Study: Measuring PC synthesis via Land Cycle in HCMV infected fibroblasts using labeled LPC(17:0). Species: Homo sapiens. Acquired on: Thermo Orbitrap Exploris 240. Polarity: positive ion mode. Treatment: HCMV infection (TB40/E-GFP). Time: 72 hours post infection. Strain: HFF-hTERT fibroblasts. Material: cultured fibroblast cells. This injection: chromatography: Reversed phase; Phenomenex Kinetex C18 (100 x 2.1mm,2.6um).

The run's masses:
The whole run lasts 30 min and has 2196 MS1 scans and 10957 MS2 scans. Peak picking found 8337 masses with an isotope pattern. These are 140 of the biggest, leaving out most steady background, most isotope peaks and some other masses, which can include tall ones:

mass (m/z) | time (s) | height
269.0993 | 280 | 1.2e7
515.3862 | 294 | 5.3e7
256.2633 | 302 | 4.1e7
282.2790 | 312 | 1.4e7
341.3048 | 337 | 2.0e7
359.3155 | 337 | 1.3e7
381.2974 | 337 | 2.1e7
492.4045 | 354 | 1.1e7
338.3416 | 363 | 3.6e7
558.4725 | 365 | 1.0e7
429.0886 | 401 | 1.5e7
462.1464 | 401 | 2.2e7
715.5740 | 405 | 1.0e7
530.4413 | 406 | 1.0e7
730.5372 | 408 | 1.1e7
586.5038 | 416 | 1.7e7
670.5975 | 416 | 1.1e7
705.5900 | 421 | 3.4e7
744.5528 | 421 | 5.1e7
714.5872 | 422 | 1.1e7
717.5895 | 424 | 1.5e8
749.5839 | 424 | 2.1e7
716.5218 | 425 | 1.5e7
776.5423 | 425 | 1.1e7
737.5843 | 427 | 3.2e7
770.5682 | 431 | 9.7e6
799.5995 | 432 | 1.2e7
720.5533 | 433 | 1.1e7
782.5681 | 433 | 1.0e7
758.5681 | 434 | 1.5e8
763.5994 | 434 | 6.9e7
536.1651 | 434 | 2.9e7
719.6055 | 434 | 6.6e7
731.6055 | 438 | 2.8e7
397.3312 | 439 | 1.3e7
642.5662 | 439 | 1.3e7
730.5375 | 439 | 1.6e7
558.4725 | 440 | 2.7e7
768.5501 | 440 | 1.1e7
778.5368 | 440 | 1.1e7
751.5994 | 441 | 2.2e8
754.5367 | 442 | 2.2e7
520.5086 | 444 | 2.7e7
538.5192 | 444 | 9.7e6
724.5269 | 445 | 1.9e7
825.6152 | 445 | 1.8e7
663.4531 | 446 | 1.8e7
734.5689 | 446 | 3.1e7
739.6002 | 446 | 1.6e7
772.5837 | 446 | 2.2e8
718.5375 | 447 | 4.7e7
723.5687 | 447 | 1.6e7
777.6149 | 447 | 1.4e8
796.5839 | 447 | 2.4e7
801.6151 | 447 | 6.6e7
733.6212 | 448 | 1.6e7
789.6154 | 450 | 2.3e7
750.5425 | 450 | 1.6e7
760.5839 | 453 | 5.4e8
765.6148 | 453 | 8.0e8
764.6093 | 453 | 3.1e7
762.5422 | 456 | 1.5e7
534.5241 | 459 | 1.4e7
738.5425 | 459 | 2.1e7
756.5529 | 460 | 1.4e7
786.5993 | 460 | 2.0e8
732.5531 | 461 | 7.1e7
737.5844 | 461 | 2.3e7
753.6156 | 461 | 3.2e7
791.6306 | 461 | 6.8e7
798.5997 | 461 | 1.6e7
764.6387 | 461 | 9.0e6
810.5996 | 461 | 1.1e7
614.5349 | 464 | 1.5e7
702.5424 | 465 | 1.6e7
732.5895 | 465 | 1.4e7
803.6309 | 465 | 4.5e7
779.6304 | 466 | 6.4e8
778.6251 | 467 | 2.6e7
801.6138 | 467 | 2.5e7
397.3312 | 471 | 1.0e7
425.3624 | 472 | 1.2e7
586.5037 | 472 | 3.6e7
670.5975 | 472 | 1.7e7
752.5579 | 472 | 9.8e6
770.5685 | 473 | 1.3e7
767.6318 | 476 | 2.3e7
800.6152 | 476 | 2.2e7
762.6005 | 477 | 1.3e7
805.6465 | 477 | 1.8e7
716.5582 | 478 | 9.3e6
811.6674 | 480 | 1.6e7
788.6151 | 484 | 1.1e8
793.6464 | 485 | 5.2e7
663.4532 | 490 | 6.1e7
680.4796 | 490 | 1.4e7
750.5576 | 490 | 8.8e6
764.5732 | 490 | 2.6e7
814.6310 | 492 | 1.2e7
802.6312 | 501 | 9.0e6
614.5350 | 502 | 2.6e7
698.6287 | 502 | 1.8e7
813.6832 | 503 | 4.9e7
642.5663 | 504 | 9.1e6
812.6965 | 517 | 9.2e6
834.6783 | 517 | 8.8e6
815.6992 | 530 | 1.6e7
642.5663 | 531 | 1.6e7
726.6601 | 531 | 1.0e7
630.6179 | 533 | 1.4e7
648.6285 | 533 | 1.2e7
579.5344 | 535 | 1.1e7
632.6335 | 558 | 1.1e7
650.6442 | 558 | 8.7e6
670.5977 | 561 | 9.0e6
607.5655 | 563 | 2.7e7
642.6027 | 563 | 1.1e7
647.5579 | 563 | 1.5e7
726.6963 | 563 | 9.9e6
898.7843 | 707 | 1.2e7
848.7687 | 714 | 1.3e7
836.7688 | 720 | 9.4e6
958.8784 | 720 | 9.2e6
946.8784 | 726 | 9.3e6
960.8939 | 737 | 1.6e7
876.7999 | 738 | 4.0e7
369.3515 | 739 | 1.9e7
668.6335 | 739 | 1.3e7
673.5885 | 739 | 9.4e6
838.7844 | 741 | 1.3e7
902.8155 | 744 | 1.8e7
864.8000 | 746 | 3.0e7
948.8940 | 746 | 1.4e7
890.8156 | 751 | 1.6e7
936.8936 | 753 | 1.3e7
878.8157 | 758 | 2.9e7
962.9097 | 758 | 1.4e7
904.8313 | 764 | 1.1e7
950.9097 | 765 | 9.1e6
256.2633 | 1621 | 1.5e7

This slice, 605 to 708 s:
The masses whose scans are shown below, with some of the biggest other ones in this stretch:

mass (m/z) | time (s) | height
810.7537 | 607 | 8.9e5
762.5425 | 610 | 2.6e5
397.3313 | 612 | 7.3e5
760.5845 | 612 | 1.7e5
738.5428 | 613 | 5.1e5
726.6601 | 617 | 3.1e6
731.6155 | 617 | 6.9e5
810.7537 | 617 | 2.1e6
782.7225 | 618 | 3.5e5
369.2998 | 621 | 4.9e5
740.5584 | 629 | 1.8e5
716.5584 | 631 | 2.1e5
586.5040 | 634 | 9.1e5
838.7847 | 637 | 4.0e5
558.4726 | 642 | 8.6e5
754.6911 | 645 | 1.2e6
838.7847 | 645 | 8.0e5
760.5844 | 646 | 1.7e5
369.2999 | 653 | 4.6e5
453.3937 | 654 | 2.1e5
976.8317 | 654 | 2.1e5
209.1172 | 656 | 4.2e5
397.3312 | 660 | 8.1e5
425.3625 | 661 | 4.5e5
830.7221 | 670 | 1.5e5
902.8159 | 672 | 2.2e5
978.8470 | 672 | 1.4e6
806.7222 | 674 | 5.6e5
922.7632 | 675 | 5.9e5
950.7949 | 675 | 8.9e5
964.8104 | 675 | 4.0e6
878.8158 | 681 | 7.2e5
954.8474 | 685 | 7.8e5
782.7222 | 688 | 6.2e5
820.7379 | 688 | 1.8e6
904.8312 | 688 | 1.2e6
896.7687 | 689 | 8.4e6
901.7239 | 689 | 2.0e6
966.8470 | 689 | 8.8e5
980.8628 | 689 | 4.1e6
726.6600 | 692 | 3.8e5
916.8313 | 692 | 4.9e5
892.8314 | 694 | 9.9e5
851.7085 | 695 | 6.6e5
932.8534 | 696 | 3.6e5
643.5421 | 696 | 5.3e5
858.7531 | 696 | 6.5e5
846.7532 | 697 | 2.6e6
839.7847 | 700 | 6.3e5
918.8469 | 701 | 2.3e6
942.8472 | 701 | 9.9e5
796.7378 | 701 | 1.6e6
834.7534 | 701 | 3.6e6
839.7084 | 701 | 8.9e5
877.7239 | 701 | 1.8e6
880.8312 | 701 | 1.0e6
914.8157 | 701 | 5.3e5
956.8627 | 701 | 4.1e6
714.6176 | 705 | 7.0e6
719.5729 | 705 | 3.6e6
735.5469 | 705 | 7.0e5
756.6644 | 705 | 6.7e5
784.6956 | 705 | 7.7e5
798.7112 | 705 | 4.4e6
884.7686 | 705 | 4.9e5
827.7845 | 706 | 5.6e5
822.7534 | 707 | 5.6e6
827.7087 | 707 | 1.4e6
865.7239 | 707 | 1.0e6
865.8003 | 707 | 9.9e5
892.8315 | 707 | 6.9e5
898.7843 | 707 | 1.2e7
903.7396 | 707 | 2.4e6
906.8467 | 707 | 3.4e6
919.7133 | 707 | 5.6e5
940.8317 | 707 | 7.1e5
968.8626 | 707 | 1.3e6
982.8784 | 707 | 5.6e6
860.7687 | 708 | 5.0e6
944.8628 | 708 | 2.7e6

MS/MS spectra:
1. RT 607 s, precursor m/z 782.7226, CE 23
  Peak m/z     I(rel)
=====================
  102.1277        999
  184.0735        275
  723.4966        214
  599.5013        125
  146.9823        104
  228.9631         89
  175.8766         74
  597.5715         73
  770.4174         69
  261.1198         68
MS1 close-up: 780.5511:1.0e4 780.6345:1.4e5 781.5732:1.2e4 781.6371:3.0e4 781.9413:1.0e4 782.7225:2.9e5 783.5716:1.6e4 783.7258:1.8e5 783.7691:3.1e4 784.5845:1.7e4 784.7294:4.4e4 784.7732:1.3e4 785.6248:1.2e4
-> Composition C48H96NO6+; not identified further.

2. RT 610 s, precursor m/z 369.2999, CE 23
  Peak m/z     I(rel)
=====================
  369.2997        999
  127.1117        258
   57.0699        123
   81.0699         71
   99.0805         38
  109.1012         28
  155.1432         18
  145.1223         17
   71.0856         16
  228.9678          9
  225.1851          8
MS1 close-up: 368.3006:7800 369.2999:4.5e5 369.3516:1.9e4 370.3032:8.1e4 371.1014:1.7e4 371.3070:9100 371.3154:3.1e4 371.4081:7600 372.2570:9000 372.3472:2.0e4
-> Composition C22H41O4+; not identified further. May be an in-source fragment.
Peak formulas, by exact mass:
- 369.2997 precursor
- 155.1432 C10H19O+
- 145.1223 C8H17O2+
- 127.1117 C8H15O+
- 109.1012 C8H13+
- 99.0805 C6H11O+
- 81.0699 C6H9+
- 71.0856 C5H11+
- 57.0699 C4H9+

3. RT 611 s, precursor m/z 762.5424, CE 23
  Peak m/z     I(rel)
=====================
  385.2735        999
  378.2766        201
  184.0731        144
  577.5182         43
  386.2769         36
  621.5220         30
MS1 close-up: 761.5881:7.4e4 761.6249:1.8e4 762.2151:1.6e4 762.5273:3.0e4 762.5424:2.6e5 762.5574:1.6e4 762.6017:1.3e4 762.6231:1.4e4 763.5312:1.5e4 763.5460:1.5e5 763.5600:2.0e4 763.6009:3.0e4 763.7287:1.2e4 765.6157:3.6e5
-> Composition C44H77NO7P+; not identified further. Class: Glycerophospholipids.
Peak formulas, by exact mass:
- 577.5182 C37H69O4+
- 385.2735 C25H37O3+
- 378.2766 C19H41NO4P+
- 184.0731 C5H15NO4P+

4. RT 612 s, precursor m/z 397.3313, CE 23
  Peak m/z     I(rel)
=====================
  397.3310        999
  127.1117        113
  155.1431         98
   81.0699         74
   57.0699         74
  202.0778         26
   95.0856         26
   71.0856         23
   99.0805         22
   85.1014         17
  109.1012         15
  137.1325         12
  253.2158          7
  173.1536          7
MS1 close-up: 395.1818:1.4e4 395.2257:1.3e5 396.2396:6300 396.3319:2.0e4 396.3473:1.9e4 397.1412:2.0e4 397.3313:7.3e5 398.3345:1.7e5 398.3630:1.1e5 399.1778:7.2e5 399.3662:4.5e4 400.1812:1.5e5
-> Composition C24H45O4+; not identified further. Class: Fatty Acyls. May be an in-source fragment.
Peak formulas, by exact mass:
- 397.3310 precursor
- 253.2158 C16H29O2+
- 173.1536 C10H21O2+
- 155.1431 C10H19O+
- 137.1325 C10H17+
- 127.1117 C8H15O+
- 109.1012 C8H13+
- 99.0805 C6H11O+
- 95.0856 C7H11+
- 85.1014 C6H13+
- 81.0699 C6H9+
- 71.0856 C5H11+
- 57.0699 C4H9+

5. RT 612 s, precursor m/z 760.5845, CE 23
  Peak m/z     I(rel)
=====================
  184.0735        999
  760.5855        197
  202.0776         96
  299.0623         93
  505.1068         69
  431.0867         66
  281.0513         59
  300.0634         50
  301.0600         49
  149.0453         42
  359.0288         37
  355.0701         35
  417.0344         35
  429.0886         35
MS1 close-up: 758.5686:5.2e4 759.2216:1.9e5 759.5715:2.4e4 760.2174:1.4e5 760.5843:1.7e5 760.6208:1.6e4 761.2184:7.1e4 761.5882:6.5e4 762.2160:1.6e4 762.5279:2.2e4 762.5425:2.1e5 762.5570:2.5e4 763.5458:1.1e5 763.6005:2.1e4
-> Ion C42H83NO8P+, likely [M+H]+ of C42H82NO8P; structure open.
Peak formulas, by exact mass:
- 760.5855 precursor
- 184.0735 C5H15NO4P+
- 149.0453 C5H9O5+

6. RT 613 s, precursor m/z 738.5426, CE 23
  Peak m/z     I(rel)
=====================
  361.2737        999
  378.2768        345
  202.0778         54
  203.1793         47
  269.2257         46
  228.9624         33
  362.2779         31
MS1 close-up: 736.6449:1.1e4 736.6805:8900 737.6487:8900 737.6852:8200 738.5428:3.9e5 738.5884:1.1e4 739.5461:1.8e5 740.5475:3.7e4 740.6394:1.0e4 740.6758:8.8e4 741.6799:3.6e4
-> Ion C42H77NO7P+, likely [M+H]+ of C42H76NO7P; structure open. Class: Glycerophospholipids.
Peak formulas, by exact mass:
- 378.2768 C19H41NO4P+
- 361.2737 C23H37O3+
- 269.2257 C20H29+
- 203.1793 C15H23+

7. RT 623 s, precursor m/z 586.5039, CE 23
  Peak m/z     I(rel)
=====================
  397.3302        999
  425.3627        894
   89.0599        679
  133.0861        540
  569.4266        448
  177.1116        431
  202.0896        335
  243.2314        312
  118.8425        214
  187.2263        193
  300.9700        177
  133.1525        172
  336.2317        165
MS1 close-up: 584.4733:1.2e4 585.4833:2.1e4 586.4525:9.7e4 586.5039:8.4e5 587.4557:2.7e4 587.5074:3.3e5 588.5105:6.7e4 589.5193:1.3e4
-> Ion formula probably C34H68NO6+.
Peak formulas, by exact mass:
- 425.3627 C26H49O4+
- 397.3302 C24H45O4+
- 243.2314 C15H31O2+

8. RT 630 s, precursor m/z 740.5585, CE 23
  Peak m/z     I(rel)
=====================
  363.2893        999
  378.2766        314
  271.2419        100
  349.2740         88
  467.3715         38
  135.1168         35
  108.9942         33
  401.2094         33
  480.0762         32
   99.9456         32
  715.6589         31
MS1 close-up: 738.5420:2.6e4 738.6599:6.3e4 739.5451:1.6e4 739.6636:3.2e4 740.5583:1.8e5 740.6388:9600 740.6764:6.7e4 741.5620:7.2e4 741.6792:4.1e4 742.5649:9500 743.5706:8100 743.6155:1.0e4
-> Composition C42H79NO7P+; not identified further. Class: Glycerophospholipids.
Peak formulas, by exact mass:
- 378.2766 C19H41NO4P+
- 363.2893 C23H39O3+
- 349.2740 C22H37O3+
- 271.2419 C20H31+

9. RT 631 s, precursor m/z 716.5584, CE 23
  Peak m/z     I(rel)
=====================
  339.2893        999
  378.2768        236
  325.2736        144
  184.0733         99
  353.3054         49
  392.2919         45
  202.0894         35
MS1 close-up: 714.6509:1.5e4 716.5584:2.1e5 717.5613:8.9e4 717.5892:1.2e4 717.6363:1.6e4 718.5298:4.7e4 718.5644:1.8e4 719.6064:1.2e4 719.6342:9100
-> Ion C40H79NO7P+, likely [M+H]+ of C40H78NO7P; structure open. Class: Glycerophospholipids.
Peak formulas, by exact mass:
- 392.2919 C20H43NO4P+
- 378.2768 C19H41NO4P+
- 353.3054 C22H41O3+
- 339.2893 C21H39O3+
- 325.2736 C20H37O3+
- 184.0733 C5H15NO4P+

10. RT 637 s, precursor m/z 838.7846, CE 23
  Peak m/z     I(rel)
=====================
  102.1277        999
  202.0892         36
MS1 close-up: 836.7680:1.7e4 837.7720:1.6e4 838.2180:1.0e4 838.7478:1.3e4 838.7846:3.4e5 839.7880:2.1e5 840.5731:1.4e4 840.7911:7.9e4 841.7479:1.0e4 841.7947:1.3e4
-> Composition C52H104NO6+; not identified further.

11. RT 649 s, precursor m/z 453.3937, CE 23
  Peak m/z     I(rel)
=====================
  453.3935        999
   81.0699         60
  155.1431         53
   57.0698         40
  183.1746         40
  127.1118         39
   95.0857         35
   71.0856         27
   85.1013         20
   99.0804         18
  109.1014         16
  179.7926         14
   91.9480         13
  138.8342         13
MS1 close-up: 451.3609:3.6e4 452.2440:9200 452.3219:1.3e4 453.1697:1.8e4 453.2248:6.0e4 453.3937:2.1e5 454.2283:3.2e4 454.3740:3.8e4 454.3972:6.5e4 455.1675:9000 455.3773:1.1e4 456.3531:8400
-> Composition C28H53O4+; not identified further.
Peak formulas, by exact mass:
- 453.3935 precursor
- 183.1746 C12H23O+
- 155.1431 C10H19O+
- 127.1118 C8H15O+
- 109.1014 C8H13+
- 99.0804 C6H11O+
- 95.0857 C7H11+
- 85.1013 C6H13+
- 81.0699 C6H9+
- 71.0856 C5H11+
- 57.0698 C4H9+

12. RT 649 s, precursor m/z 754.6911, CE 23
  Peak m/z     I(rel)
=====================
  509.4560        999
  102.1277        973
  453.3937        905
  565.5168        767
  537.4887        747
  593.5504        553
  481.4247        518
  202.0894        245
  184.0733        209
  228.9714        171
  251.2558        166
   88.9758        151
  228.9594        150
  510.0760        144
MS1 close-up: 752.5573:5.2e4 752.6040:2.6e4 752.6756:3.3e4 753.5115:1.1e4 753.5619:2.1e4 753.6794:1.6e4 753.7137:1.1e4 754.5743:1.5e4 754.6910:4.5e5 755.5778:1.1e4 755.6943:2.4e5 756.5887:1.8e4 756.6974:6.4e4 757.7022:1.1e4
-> Composition C46H92NO6+; not identified further.
Peak formulas, by exact mass:
- 593.5504 C38H73O4+
- 537.4887 C34H65O4+
- 509.4560 C32H61O4+
- 481.4247 C30H57O4+
- 453.3937 C28H53O4+

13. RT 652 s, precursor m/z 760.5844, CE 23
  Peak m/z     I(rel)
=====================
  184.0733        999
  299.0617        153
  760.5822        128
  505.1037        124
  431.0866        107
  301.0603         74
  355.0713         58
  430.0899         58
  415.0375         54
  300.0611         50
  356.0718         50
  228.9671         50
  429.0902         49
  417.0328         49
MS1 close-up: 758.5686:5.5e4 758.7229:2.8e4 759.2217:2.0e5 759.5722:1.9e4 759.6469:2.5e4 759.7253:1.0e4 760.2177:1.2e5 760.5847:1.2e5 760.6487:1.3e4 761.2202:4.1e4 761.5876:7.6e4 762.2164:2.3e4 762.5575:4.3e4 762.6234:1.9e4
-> Ion C42H83NO8P+, likely [M+H]+ of C42H82NO8P; structure open. Class: Glycerophospholipids.
Peak formulas, by exact mass:
- 760.5822 precursor
- 184.0733 C5H15NO4P+

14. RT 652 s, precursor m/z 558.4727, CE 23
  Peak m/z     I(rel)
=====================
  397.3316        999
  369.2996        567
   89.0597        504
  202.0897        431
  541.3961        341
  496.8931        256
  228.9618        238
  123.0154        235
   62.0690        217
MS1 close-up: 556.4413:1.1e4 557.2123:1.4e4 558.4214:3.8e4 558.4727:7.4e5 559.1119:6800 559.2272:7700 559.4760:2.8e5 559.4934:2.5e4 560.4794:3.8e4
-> Composition C32H64NO6+; not identified further.
Peak formulas, by exact mass:
- 397.3316 C24H45O4+
- 369.2996 C22H41O4+

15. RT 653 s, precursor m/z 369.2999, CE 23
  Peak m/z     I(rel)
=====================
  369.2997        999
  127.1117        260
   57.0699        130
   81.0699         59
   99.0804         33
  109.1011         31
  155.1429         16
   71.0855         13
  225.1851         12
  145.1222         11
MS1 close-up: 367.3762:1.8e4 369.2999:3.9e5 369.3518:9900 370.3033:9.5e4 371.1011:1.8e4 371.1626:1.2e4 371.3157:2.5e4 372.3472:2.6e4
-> Composition C22H41O4+; not identified further. May be an in-source fragment.
Peak formulas, by exact mass:
- 369.2997 precursor
- 225.1851 C14H25O2+
- 155.1429 C10H19O+
- 145.1222 C8H17O2+
- 127.1117 C8H15O+
- 109.1011 C8H13+
- 99.0804 C6H11O+
- 81.0699 C6H9+
- 71.0855 C5H11+
- 57.0699 C4H9+

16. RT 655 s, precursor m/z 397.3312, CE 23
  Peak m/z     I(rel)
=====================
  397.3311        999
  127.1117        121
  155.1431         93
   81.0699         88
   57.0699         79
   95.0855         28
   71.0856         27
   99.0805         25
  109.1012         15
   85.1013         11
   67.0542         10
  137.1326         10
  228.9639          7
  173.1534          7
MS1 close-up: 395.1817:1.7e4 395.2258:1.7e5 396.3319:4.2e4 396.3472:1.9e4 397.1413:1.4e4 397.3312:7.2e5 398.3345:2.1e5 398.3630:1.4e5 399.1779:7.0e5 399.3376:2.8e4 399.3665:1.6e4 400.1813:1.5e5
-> Composition C24H45O4+; not identified further. May be an in-source fragment.
Peak formulas, by exact mass:
- 397.3311 precursor
- 173.1534 C10H21O2+
- 155.1431 C10H19O+
- 137.1326 C10H17+
- 127.1117 C8H15O+
- 109.1012 C8H13+
- 99.0805 C6H11O+
- 95.0855 C7H11+
- 85.1013 C6H13+
- 81.0699 C6H9+
- 71.0856 C5H11+
- 67.0542 C5H7+
- 57.0699 C4H9+

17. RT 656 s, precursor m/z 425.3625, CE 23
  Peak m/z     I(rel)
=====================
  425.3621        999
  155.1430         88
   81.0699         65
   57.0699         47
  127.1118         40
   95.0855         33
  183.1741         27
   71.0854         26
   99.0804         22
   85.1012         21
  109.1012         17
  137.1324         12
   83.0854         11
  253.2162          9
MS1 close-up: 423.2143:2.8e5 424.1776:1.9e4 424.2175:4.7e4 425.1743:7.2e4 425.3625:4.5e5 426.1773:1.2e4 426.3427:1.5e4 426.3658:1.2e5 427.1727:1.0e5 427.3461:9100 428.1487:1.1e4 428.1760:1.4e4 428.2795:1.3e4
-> Composition C26H49O4+; not identified further. May be an in-source fragment.
Peak formulas, by exact mass:
- 425.3621 precursor
- 253.2162 C16H29O2+
- 183.1741 C12H23O+
- 155.1430 C10H19O+
- 137.1324 C10H17+
- 127.1118 C8H15O+
- 109.1012 C8H13+
- 99.0804 C6H11O+
- 95.0855 C7H11+
- 85.1012 C6H13+
- 83.0854 C6H11+
- 81.0699 C6H9+
- 71.0854 C5H11+
- 57.0699 C4H9+

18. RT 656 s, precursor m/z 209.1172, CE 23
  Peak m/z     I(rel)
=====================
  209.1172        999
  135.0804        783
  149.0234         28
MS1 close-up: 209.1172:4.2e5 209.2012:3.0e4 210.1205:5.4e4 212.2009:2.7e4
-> Composition C12H17O3+; not identified further.
Peak formulas, by exact mass:
- 209.1172 precursor
- 135.0804 C9H11O+

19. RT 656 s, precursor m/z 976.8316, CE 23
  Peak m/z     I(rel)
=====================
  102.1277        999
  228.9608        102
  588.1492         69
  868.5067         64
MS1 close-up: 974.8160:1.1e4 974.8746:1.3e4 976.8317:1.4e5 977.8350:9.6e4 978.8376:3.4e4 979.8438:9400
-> Composition C63H110NO6+; not identified further.

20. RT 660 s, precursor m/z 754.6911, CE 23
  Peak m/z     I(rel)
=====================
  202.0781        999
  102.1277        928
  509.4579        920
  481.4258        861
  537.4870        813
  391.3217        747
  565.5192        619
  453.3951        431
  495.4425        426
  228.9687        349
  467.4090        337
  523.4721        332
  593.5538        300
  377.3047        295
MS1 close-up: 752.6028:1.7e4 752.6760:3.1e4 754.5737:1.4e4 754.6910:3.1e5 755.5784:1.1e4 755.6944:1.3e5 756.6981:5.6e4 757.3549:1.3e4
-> Composition C46H92NO6+; not identified further. Class: Glycerolipids.
Peak formulas, by exact mass:
- 565.5192 C36H69O4+
- 537.4870 C34H65O4+
- 523.4721 C33H63O4+
- 509.4579 C32H61O4+
- 481.4258 C30H57O4+
- 467.4090 C29H55O4+
- 453.3951 C28H53O4+
- 391.3217 C25H43O3+
- 377.3047 C24H41O3+

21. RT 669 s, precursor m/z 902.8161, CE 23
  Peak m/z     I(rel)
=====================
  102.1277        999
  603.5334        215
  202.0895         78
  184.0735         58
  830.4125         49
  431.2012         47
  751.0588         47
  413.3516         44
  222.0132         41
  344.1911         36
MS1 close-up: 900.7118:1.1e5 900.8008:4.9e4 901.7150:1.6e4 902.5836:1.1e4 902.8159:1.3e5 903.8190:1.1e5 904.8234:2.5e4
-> Composition C57H108NO6+; not identified further.
Peak formulas, by exact mass:
- 603.5334 C39H71O4+

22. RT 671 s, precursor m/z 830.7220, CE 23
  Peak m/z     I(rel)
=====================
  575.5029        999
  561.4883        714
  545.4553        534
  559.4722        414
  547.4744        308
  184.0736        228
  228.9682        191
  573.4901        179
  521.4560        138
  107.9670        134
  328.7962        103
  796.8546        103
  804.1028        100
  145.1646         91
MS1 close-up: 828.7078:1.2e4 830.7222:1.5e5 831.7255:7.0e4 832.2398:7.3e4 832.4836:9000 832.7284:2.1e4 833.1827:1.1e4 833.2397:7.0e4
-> [M+NH4]+ of TG 49:4, C52H92O6 (rule-based lipid annotation).
Peak formulas, by exact mass:
- 575.5029 C37H67O4+
- 561.4883 C36H65O4+
- 559.4722 C36H63O4+
- 545.4553 C35H61O4+
- 521.4560 C33H61O4+

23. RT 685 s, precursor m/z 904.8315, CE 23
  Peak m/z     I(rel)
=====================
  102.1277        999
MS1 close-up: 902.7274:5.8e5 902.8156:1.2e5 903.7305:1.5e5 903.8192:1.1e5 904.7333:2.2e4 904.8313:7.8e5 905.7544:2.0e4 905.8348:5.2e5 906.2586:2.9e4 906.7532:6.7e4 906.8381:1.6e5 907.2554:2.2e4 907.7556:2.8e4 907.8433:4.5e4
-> Composition C57H110NO6+; not identified further.

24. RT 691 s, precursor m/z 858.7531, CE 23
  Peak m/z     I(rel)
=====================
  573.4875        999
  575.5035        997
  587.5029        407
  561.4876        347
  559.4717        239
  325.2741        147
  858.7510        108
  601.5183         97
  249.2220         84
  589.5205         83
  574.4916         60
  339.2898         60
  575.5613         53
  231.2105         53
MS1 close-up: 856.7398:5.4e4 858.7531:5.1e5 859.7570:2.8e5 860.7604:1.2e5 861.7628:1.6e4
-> Lipid: TG 51:4 (C54H96O6, [M+NH4]+). Sum composition; the individual chains are not resolved.
Peak formulas, by exact mass:
- 858.7510 precursor
- 601.5183 C39H69O4+
- 589.5205 C38H69O4+
- 587.5029 C38H67O4+
- 575.5035 C37H67O4+
- 573.4875 C37H65O4+
- 561.4876 C36H65O4+
- 559.4717 C36H63O4+
- 339.2898 C21H39O3+
- 325.2741 C20H37O3+
- 249.2220 C17H29O+
- 231.2105 C17H27+

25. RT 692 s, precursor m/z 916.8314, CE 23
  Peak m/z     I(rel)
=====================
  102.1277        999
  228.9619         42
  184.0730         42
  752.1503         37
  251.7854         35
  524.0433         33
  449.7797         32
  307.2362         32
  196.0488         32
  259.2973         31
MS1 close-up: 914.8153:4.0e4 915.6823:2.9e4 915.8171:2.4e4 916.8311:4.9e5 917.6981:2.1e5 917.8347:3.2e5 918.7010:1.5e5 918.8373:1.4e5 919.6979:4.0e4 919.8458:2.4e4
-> Ion formula probably C58H110NO6+.

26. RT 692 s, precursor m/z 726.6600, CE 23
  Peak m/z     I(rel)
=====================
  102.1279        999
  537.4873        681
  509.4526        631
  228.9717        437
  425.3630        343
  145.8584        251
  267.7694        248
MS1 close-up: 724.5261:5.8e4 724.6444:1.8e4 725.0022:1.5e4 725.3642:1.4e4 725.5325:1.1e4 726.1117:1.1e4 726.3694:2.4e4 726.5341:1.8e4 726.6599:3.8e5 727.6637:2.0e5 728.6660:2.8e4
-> Composition C44H88NO6+; not identified further. Class: Glycerolipids. A better scan would help confirm this.
Peak formulas, by exact mass:
- 537.4873 C34H65O4+
- 425.3630 C26H49O4+

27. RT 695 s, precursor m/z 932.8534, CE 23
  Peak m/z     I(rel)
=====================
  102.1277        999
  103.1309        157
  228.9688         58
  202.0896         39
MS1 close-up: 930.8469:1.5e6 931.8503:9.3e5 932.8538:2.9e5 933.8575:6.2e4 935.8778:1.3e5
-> Ion formula probably C59H112NO6+. What was isolated is the M+2 isotope of that ion.

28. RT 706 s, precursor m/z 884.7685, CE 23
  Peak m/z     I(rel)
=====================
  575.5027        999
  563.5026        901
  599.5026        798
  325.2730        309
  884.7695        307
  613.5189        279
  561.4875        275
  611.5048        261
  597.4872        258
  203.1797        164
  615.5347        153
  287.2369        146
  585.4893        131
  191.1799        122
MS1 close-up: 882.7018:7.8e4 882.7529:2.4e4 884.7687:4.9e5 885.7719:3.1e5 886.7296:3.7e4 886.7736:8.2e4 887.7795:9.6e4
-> triacylglycerol; TG 53:5; C56H98O6; [M+NH4]+. Sum composition; the individual chains are not resolved.
Peak formulas, by exact mass:
- 884.7695 precursor
- 615.5347 C40H71O4+
- 613.5189 C40H69O4+
- 611.5048 C40H67O4+
- 599.5026 C39H67O4+
- 597.4872 C39H65O4+
- 585.4893 C38H65O4+
- 575.5027 C37H67O4+
- 563.5026 C36H67O4+
- 561.4875 C36H65O4+
- 325.2730 C20H37O3+
- 287.2369 C20H31O+
- 203.1797 C15H23+
- 191.1799 C14H23+

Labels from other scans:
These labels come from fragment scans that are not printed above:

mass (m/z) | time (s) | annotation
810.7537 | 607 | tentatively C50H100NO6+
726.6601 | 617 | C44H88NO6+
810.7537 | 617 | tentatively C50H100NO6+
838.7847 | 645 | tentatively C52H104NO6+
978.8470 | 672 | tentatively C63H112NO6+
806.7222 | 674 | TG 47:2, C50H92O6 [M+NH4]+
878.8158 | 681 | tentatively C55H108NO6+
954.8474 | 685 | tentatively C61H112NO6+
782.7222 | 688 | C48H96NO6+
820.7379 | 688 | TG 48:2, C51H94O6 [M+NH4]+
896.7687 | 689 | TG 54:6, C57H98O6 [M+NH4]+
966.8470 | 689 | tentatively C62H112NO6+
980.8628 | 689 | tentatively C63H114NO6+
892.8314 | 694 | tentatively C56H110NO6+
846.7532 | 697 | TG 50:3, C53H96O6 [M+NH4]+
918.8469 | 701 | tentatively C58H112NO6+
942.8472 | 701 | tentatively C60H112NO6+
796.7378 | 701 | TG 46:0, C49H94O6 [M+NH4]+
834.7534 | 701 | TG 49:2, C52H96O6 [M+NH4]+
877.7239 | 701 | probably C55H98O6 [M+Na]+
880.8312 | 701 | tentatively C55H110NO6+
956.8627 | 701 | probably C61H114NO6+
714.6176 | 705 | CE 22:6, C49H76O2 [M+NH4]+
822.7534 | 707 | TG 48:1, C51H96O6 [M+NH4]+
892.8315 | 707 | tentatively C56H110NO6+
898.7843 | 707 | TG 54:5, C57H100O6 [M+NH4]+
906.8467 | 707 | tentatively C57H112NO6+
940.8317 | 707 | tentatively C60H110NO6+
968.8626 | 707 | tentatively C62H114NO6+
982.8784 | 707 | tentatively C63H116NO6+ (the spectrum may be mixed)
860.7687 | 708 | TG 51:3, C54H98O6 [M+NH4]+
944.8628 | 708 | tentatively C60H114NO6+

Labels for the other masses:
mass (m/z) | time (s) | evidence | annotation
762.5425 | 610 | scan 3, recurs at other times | C44H77NO7P+ (perhaps background, or a peak's tail)
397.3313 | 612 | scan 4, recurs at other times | C24H45O4+ (perhaps background, or a peak's tail)
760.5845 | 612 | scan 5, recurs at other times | probably C42H82NO8P [M+H]+ (perhaps background, or a peak's tail)
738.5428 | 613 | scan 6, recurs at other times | probably C42H76NO7P [M+H]+ (perhaps background, or a peak's tail)
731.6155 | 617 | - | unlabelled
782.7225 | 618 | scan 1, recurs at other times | C48H96NO6+ (perhaps background, or a peak's tail)
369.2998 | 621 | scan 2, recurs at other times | C22H41O4+ (perhaps background, or a peak's tail)
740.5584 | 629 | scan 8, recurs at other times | C42H79NO7P+ (perhaps background, or a peak's tail)
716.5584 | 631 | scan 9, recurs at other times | probably C40H78NO7P [M+H]+ (perhaps background, or a peak's tail)
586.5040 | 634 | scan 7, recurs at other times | tentatively C34H68NO6+ (perhaps background, or a peak's tail)
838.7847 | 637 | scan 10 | C52H104NO6+
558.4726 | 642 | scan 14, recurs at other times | C32H64NO6+ (perhaps background, or a peak's tail)
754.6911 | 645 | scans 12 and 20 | C46H92NO6+
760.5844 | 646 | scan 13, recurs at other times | probably C42H82NO8P [M+H]+ (perhaps background, or a peak's tail)
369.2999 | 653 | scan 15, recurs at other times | C22H41O4+ (perhaps background, or a peak's tail)
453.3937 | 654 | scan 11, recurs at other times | C28H53O4+ (perhaps background, or a peak's tail)
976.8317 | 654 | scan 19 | C63H110NO6+
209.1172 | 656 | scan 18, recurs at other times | C12H17O3+ (perhaps background, or a peak's tail)
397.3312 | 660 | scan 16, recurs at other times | C24H45O4+ (perhaps background, or a peak's tail)
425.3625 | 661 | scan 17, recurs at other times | C26H49O4+ (perhaps background, or a peak's tail)
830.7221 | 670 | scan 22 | TG 49:4, C52H92O6 [M+NH4]+
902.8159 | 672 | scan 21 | C57H108NO6+
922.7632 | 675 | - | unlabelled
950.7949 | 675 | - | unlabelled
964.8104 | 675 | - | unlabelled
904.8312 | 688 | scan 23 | C57H110NO6+
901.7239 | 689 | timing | probably [M+Na]+ of the molecule that gives 896.7687 (TG 54:6)
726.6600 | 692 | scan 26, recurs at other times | probably C44H88NO6+ (perhaps background, or a peak's tail)
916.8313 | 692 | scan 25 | tentatively C58H110NO6+
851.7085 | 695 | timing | probably [M+Na]+ of the molecule that gives 846.7532 (TG 50:3)
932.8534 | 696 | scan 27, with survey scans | probably an isotope peak of 930.8469
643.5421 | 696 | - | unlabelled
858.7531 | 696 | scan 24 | TG 51:4, C54H96O6 [M+NH4]+
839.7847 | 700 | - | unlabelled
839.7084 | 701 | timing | probably [M+Na]+ of the molecule that gives 834.7534 (TG 49:2)
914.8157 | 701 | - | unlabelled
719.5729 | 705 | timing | probably [M+Na]+ of the molecule that gives 714.6176 (CE 22:6)
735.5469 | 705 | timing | probably [M+K]+ of the molecule that gives 714.6176 (CE 22:6)
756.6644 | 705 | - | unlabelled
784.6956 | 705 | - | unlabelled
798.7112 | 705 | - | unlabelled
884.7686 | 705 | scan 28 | TG 53:5, C56H98O6 [M+NH4]+
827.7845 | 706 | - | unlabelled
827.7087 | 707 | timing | probably [M+Na]+ of the molecule that gives 822.7534 (TG 48:1)
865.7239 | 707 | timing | probably [M+Na]+ of the molecule that gives 860.7687 (TG 51:3)
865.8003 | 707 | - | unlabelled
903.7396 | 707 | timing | probably [M+Na]+ of the molecule that gives 898.7843 (TG 54:5)
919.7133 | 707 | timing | probably [M+K]+ of the molecule that gives 898.7843 (TG 54:5)

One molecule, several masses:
- At 689 s, 2 masses probably come from one molecule, TG 54:6 (C57H98O6): 896.7687 [M+NH4]+ and 901.7239 [M+Na]+.
- At 697 s, 2 masses probably come from one molecule, TG 50:3 (C53H96O6): 846.7532 [M+NH4]+ and 851.7085 [M+Na]+.
- At 701 s, 2 masses probably come from one molecule, TG 49:2 (C52H96O6): 834.7534 [M+NH4]+ and 839.7084 [M+Na]+.
- At 705 s, 3 masses probably come from one molecule, CE 22:6 (C49H76O2): 714.6176 [M+NH4]+, 719.5729 [M+Na]+ and 735.5469 [M+K]+.
- At 707 s, 3 masses probably come from one molecule, TG 54:5 (C57H100O6): 898.7843 [M+NH4]+, 903.7396 [M+Na]+ and 919.7133 [M+K]+.
- At 707 s, 2 masses probably come from one molecule, TG 48:1 (C51H96O6): 822.7534 [M+NH4]+ and 827.7087 [M+Na]+.
- At 708 s, 2 masses probably come from one molecule, TG 51:3 (C54H98O6): 860.7687 [M+NH4]+ and 865.7239 [M+Na]+.